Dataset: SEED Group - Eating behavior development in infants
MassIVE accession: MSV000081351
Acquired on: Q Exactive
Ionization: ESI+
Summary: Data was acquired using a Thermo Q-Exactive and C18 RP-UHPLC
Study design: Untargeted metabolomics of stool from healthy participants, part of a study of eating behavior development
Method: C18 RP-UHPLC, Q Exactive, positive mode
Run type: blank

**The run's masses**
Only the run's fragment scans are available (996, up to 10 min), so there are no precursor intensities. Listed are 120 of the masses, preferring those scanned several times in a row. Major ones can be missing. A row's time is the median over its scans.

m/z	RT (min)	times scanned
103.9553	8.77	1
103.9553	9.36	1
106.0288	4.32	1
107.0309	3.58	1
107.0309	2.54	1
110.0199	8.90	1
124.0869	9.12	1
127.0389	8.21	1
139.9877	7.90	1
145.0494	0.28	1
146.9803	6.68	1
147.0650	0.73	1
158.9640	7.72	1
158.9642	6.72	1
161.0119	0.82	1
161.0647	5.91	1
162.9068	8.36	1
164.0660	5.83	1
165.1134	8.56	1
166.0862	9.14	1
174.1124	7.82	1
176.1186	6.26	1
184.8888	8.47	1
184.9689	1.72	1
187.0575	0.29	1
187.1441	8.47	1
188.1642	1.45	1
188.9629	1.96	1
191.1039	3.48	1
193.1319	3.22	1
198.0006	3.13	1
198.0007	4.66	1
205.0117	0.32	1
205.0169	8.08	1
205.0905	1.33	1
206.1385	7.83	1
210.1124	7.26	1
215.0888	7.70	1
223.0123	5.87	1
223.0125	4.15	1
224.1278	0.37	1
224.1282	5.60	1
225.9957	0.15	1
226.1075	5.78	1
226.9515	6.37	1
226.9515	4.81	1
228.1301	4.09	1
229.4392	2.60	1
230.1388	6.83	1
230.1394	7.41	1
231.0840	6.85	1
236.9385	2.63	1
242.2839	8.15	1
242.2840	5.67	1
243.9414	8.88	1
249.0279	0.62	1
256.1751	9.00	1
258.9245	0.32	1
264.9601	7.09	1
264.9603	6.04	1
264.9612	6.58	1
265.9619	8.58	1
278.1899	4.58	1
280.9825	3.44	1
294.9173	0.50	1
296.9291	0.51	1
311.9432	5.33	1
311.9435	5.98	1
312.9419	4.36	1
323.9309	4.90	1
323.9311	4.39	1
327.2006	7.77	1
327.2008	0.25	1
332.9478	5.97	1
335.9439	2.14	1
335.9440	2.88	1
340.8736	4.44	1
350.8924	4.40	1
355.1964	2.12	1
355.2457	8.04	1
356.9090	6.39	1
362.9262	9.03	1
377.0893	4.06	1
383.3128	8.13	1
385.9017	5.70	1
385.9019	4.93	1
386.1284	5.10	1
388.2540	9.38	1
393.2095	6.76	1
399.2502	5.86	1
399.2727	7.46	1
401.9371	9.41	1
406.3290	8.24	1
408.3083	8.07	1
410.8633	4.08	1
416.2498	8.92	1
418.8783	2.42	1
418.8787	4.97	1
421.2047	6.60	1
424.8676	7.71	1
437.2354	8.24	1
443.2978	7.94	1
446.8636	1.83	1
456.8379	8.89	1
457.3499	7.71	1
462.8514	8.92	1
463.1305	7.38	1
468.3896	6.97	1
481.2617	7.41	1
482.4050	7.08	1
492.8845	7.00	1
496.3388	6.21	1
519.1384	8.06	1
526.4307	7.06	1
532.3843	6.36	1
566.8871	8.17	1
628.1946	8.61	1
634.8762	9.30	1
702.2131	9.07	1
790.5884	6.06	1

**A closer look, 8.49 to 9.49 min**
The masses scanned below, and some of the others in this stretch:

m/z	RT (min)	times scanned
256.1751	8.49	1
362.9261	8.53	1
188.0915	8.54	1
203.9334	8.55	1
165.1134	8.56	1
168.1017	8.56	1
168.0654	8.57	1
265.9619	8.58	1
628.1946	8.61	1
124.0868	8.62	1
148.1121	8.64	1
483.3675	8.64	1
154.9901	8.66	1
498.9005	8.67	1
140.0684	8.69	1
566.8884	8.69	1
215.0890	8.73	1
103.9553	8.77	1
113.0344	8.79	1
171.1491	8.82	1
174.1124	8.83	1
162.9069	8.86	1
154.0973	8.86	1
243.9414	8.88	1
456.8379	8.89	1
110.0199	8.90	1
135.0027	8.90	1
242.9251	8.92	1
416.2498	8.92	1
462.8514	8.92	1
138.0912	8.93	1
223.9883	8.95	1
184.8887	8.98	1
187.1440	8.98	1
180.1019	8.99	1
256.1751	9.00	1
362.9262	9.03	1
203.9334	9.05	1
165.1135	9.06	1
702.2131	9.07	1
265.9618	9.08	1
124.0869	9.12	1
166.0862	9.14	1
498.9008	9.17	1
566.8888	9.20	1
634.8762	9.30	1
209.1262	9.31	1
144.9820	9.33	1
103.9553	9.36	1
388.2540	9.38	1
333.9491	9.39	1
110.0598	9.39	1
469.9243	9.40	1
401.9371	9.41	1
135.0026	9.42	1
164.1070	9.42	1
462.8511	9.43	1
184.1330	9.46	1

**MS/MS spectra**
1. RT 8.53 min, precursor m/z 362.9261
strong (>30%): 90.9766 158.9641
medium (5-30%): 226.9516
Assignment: Likely salt cluster ion. (p = 0.94)

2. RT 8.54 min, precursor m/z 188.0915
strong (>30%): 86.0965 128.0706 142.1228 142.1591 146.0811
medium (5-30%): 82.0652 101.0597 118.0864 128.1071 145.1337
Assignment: Likely formula C8H13NO4 ([M+H]+, ion C8H14NO4+). (p = 0.77).
Fragment ions: 82.0652 C5H8N+; 86.0965 C5H12N+; 101.0597 C5H9O2+; 118.0864 C5H12NO2+; 128.0706 C6H10NO2+; 146.0811 C6H12NO3+

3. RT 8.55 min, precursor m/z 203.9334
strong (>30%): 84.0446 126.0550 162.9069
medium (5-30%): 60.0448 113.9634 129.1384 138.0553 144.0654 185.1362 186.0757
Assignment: No annotation.

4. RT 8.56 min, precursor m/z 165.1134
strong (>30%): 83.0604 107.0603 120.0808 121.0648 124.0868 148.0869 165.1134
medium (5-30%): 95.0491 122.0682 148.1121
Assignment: Composition C8H13N4+; not identified further. (p = 1.00).
Fragment ions: 83.0604 C4H7N2+; 107.0603 C6H7N2+; 124.0868 C6H10N3+; 148.0869 C8H10N3+; 165.1134 C8H13N4+ (precursor)

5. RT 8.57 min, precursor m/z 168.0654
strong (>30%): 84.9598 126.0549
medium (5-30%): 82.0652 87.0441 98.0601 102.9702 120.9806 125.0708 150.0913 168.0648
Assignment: Composition C8H10NO3+; not identified further. Some main peaks are unassigned, so the spectrum may be mixed.

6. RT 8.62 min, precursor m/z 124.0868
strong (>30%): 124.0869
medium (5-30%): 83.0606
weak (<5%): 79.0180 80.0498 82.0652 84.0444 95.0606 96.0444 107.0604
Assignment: Composition C6H10N3+; not identified further. (p = 1.00).
Fragment ions: 80.0498 C5H6N+; 82.0652 C5H8N+; 83.0606 C4H7N2+; 95.0606 C5H7N2+; 107.0604 C6H7N2+; 124.0869 C6H10N3+ (precursor)

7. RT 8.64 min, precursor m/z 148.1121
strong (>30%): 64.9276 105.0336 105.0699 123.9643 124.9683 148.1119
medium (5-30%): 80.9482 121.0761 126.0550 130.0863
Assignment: Composition C10H14N+; not identified further. A better scan would help confirm this.

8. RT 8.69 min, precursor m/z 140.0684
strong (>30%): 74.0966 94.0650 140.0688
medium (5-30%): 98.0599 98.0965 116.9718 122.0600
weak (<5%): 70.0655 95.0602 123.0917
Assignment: Tentative composition C5H11NNaO2+.

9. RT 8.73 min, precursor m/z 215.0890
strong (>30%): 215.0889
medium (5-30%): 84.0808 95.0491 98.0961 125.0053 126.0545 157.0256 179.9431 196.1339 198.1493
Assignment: Fragments with one fitting formula: 84.0808 C5H10N+. Commonly read as 84.0808 (lysine or pipecolate immonium), though other structures fit.

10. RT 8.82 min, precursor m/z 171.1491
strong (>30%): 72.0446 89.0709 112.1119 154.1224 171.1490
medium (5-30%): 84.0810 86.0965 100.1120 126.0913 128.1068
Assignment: Likely formula C9H18N2O ([M+H]+, ion C9H19N2O+). (p = 0.84).
Fragment ions: 72.0446 C3H6NO+; 84.0810 C5H10N+; 86.0965 C5H12N+; 89.0709 C3H9N2O+; 100.1120 C6H14N+; 112.1119 C7H14N+; 126.0913 C7H12NO+; 128.1068 C7H14NO+; 154.1224 C9H16NO+; 171.1490 C9H19N2O+ (precursor)

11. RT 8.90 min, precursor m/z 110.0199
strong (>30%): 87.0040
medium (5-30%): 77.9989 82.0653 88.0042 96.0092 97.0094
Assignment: Likely inorganic or metal-containing ion. A better scan would help confirm this. (p = 0.89)

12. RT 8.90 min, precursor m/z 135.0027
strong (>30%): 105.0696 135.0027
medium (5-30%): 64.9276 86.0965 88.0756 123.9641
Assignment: Likely inorganic or metal-containing ion. A better scan would help confirm this. (p = 0.78)

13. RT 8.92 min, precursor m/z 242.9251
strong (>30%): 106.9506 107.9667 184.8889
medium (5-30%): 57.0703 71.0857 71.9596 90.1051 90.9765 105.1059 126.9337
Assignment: Likely inorganic or metal-containing ion. (p = 0.80)

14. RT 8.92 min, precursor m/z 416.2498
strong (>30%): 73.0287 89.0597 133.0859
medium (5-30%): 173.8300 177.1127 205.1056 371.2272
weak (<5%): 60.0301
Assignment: Likely formula C17H34O10 ([M+NH4]+, ion C17H38NO10+). (p = 0.90).
Fragment ions: 73.0287 C3H5O2+; 89.0597 C4H9O2+; 133.0859 C6H13O3+; 177.1127 C8H17O4+; 371.2272 C16H35O9+
Ranked candidates for C17H34O10 [M+NH4]+: O=COCCOCCOCCOCCOCCOCCOCCOCCO (in silico) (0.21); not listed (0.79)

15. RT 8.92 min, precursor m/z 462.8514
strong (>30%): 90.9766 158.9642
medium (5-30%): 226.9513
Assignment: Probably not a sample metabolite as such: salt cluster ion, C4H8O10Cl2Na6K+. (p = 0.87)

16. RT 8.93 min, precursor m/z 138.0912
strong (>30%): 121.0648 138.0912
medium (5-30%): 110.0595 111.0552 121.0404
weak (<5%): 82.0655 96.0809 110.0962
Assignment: Composition C8H12NO+; not identified further. A better scan would help confirm this. (p = 0.98).
Fragment ions: 82.0655 C5H8N+; 96.0809 C6H10N+; 110.0595 C6H8NO+; 110.0962 C7H12N+; 121.0648 C8H9O+; 138.0912 C8H12NO+ (precursor)

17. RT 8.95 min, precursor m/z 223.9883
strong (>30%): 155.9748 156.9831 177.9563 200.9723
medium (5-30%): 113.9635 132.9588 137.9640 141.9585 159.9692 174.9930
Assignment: Likely inorganic or metal-containing ion. (p = 0.80)

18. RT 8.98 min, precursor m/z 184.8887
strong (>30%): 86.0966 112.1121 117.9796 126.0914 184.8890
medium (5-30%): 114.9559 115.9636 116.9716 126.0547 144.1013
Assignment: Likely inorganic or metal-containing ion. A better scan would help confirm this. (p = 0.78)

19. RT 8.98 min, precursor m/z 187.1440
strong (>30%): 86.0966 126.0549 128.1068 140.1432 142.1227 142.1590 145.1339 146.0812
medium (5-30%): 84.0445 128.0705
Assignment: Likely formula C9H18N2O2 ([M+H]+, ion C9H19N2O2+). (p = 0.93). Likely class: Carboxylic acids and derivatives.
Fragment ions: 84.0445 C4H6NO+; 86.0966 C5H12N+; 128.0705 C6H10NO2+; 128.1068 C7H14NO+; 142.1227 C8H16NO+; 145.1339 C7H17N2O+
Ranked candidates for C9H18N2O2 [M+H]+: N-(5-acetamidopentyl)acetamide, CC(=O)NCCCCCNC(C)=O (0.23); not listed (0.77)

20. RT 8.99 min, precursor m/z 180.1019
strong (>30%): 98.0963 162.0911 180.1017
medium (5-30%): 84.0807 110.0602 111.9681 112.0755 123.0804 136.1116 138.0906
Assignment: Likely formula C10H13NO2 ([M+H]+, ion C10H14NO2+). (p = 0.91).
Fragment ions: 84.0807 C5H10N+; 98.0963 C6H12N+; 110.0602 C6H8NO+; 112.0755 C6H10NO+; 123.0804 C8H11O+; 136.1116 C9H14N+; 138.0906 C8H12NO+; 162.0911 C10H12NO+; 180.1017 C10H14NO2+ (precursor)
Ranked candidates for C10H13NO2 [M+H]+: phenacetin, CCOc1ccc(NC(C)=O)cc1 (0.48); not listed (0.52)

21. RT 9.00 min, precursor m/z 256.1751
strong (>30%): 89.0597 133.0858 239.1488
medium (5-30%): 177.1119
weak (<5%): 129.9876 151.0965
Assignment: [M+NH4]+ of C10H22O6; probably pentaethylene glycol, OCCOCCOCCOCCOCCO or a near isomer. (p = 0.75). Likely class: Organooxygen compounds.
Fragment ions: 89.0597 C4H9O2+; 133.0858 C6H13O3+; 151.0965 C6H15O4+; 177.1119 C8H17O4+; 239.1488 C10H23O6+
Ranked candidates for C10H22O6 [M+NH4]+: pentaethylene glycol, OCCOCCOCCOCCOCCO (0.46); not listed (0.54)

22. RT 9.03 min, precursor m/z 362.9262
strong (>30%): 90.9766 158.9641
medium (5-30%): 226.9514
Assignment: Likely salt cluster ion. (p = 0.94)

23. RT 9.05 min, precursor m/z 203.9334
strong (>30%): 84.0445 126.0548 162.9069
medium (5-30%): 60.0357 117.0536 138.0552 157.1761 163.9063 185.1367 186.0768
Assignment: No annotation.

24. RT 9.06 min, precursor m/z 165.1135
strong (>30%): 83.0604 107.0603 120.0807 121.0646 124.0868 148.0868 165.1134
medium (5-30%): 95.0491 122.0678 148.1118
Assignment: Composition C8H13N4+; not identified further. (p = 1.00).
Fragment ions: 83.0604 C4H7N2+; 107.0603 C6H7N2+; 124.0868 C6H10N3+; 148.0868 C8H10N3+; 165.1134 C8H13N4+ (precursor)

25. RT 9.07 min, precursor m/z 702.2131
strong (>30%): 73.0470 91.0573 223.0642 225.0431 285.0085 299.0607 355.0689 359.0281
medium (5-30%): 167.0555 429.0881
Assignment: Likely siloxane background ion. (p = 0.95)

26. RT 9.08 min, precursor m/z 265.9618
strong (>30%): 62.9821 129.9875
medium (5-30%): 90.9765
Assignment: Likely inorganic or metal-containing ion. (p = 0.80)

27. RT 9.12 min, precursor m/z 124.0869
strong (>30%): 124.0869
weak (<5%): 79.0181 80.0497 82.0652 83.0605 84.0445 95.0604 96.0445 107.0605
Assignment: Composition C6H10N3+; not identified further. (p = 1.00).
Fragment ions: 80.0497 C5H6N+; 82.0652 C5H8N+; 83.0605 C4H7N2+; 95.0604 C5H7N2+; 107.0605 C6H7N2+; 124.0869 C6H10N3+ (precursor)

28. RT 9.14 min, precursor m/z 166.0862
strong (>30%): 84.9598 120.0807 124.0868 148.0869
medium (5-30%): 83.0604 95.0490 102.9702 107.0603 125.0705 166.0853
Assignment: [M+H]+ of C9H11NO2; best candidate, uncertain: Phenylalanine, NC(Cc1ccccc1)C(=O)O.

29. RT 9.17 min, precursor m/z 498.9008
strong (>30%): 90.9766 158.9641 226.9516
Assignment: Likely salt cluster ion. (p = 0.96)

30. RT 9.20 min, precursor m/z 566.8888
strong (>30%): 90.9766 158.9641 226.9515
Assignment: Likely salt cluster ion. (p = 0.80)

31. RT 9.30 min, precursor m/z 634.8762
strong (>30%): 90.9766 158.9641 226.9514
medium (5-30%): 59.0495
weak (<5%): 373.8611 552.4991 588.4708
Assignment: Likely salt cluster ion. (p = 0.80)

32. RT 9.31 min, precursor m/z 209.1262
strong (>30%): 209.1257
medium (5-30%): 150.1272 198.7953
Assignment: Tentative composition C9H18N2NaO2+. A better scan would help confirm this.

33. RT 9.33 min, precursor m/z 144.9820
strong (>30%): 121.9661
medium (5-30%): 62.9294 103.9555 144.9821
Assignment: Likely inorganic or metal-containing ion. (p = 0.80)

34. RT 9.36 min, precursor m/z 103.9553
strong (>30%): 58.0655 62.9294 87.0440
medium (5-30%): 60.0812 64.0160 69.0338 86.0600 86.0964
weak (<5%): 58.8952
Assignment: Not annotated.

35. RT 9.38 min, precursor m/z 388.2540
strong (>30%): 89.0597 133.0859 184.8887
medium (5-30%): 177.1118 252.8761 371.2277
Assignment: Octaethylene glycol, OCCOCCOCCOCCOCCOCCOCCOCCO; C16H34O9, [M+NH4]+. No standard was run. (p = 0.91).
Fragment ions: 89.0597 C4H9O2+ from *CCOCCO; 133.0859 C6H13O3+ from *CCOCCOCCO; 177.1118 C8H17O4+ from *CCOCCOCCOCCO; 371.2277 C16H35O9+
Ranked candidates for C16H34O9 [M+NH4]+: Octaethylene glycol, OCCOCCOCCOCCOCCOCCOCCOCCO (0.91); not listed (0.09)

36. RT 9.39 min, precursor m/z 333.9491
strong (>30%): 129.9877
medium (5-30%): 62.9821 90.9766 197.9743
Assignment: Likely inorganic or metal-containing ion. (p = 0.80)

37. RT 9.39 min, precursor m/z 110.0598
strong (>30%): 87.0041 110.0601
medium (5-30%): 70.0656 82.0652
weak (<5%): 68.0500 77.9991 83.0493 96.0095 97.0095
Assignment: Composition C6H8NO+; not identified further. A better scan would help confirm this.

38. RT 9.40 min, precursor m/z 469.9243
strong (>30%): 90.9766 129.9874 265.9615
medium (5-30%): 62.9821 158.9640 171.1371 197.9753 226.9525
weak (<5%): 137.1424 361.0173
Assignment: Likely inorganic or metal-containing ion. (p = 0.80)

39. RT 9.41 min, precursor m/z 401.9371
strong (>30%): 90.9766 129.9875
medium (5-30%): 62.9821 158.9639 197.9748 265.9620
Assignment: Likely inorganic or metal-containing ion. (p = 0.80)

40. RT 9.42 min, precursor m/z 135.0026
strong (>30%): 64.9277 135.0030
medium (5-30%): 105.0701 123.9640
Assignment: Likely inorganic or metal-containing ion. A better scan would help confirm this. (p = 0.78)

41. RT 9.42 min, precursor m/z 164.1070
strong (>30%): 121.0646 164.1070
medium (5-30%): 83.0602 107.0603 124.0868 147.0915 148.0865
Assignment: Composition C10H14NO+; not identified further. (p = 0.95).
Fragment ions: 121.0646 C8H9O+; 164.1070 C10H14NO+ (precursor)

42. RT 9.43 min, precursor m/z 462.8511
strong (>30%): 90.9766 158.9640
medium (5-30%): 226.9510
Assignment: Probably not a sample metabolite as such: salt cluster ion, C4H8O10Cl2Na6K+. (p = 0.87)

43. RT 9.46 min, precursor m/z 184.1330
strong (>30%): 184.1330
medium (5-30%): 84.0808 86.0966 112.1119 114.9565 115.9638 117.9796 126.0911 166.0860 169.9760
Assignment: Tentative composition C10H18NO2+.

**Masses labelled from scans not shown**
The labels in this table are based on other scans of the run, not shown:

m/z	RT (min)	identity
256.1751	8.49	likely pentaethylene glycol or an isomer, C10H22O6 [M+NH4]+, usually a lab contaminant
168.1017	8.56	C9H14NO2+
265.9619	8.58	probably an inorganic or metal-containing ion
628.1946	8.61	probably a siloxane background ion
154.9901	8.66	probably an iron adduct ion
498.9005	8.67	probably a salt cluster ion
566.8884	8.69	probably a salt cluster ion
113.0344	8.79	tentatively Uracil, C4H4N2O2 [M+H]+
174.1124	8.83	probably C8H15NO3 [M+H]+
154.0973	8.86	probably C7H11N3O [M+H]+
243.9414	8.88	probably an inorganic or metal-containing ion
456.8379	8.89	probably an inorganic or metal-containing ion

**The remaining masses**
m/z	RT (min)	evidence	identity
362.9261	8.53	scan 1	probably a salt cluster ion
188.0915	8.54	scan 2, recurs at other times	probably C8H13NO4 [M+H]+ (perhaps background, or a peak's tail)
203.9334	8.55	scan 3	unlabelled
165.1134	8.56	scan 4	C8H13N4+
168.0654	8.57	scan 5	probably C8H10NO3+ (the spectrum may be mixed)
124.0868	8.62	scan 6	C6H10N3+
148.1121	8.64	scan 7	probably C10H14N+
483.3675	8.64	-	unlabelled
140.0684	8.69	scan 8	tentatively C5H11NNaO2+
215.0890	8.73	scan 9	unlabelled
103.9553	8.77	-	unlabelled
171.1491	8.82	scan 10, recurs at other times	probably C9H18N2O [M+H]+ (perhaps background, or a peak's tail)
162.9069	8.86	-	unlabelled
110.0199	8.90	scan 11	probably an inorganic or metal-containing ion
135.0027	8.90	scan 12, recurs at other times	probably an inorganic or metal-containing ion (perhaps background, or a peak's tail)
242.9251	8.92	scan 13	probably an inorganic or metal-containing ion
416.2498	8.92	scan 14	probably C17H34O10 [M+NH4]+
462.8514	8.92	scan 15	probably a salt cluster ion
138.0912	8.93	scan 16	probably C8H12NO+
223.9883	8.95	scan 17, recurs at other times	probably an inorganic or metal-containing ion (perhaps background, or a peak's tail)
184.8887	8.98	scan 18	probably an inorganic or metal-containing ion
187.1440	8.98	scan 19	probably C9H18N2O2 [M+H]+
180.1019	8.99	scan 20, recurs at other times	probably C10H13NO2 [M+H]+ (perhaps background, or a peak's tail)
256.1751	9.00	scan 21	likely pentaethylene glycol or an isomer, C10H22O6 [M+NH4]+, usually a lab contaminant
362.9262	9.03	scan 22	probably a salt cluster ion
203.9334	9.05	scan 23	unlabelled
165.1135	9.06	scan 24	C8H13N4+
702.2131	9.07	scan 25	probably a siloxane background ion
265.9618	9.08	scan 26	probably an inorganic or metal-containing ion
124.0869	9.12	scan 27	C6H10N3+
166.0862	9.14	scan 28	tentatively Phenylalanine, C9H11NO2 [M+H]+
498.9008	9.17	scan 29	probably a salt cluster ion
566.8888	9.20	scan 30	probably a salt cluster ion
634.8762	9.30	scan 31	probably a salt cluster ion
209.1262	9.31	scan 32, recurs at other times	tentatively C9H18N2NaO2+ (perhaps background, or a peak's tail)
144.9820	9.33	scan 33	probably an inorganic or metal-containing ion
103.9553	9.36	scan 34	unlabelled
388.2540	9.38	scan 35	Octaethylene glycol, C16H34O9 [M+NH4]+, usually a lab contaminant
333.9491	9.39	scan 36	probably an inorganic or metal-containing ion
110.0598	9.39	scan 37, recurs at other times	probably C6H8NO+ (perhaps background, or a peak's tail)
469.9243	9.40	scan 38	probably an inorganic or metal-containing ion
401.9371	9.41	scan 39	probably an inorganic or metal-containing ion
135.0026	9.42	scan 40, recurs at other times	probably an inorganic or metal-containing ion (perhaps background, or a peak's tail)
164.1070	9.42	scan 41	C10H14NO+
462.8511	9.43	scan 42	probably a salt cluster ion
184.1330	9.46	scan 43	tentatively C10H18NO2+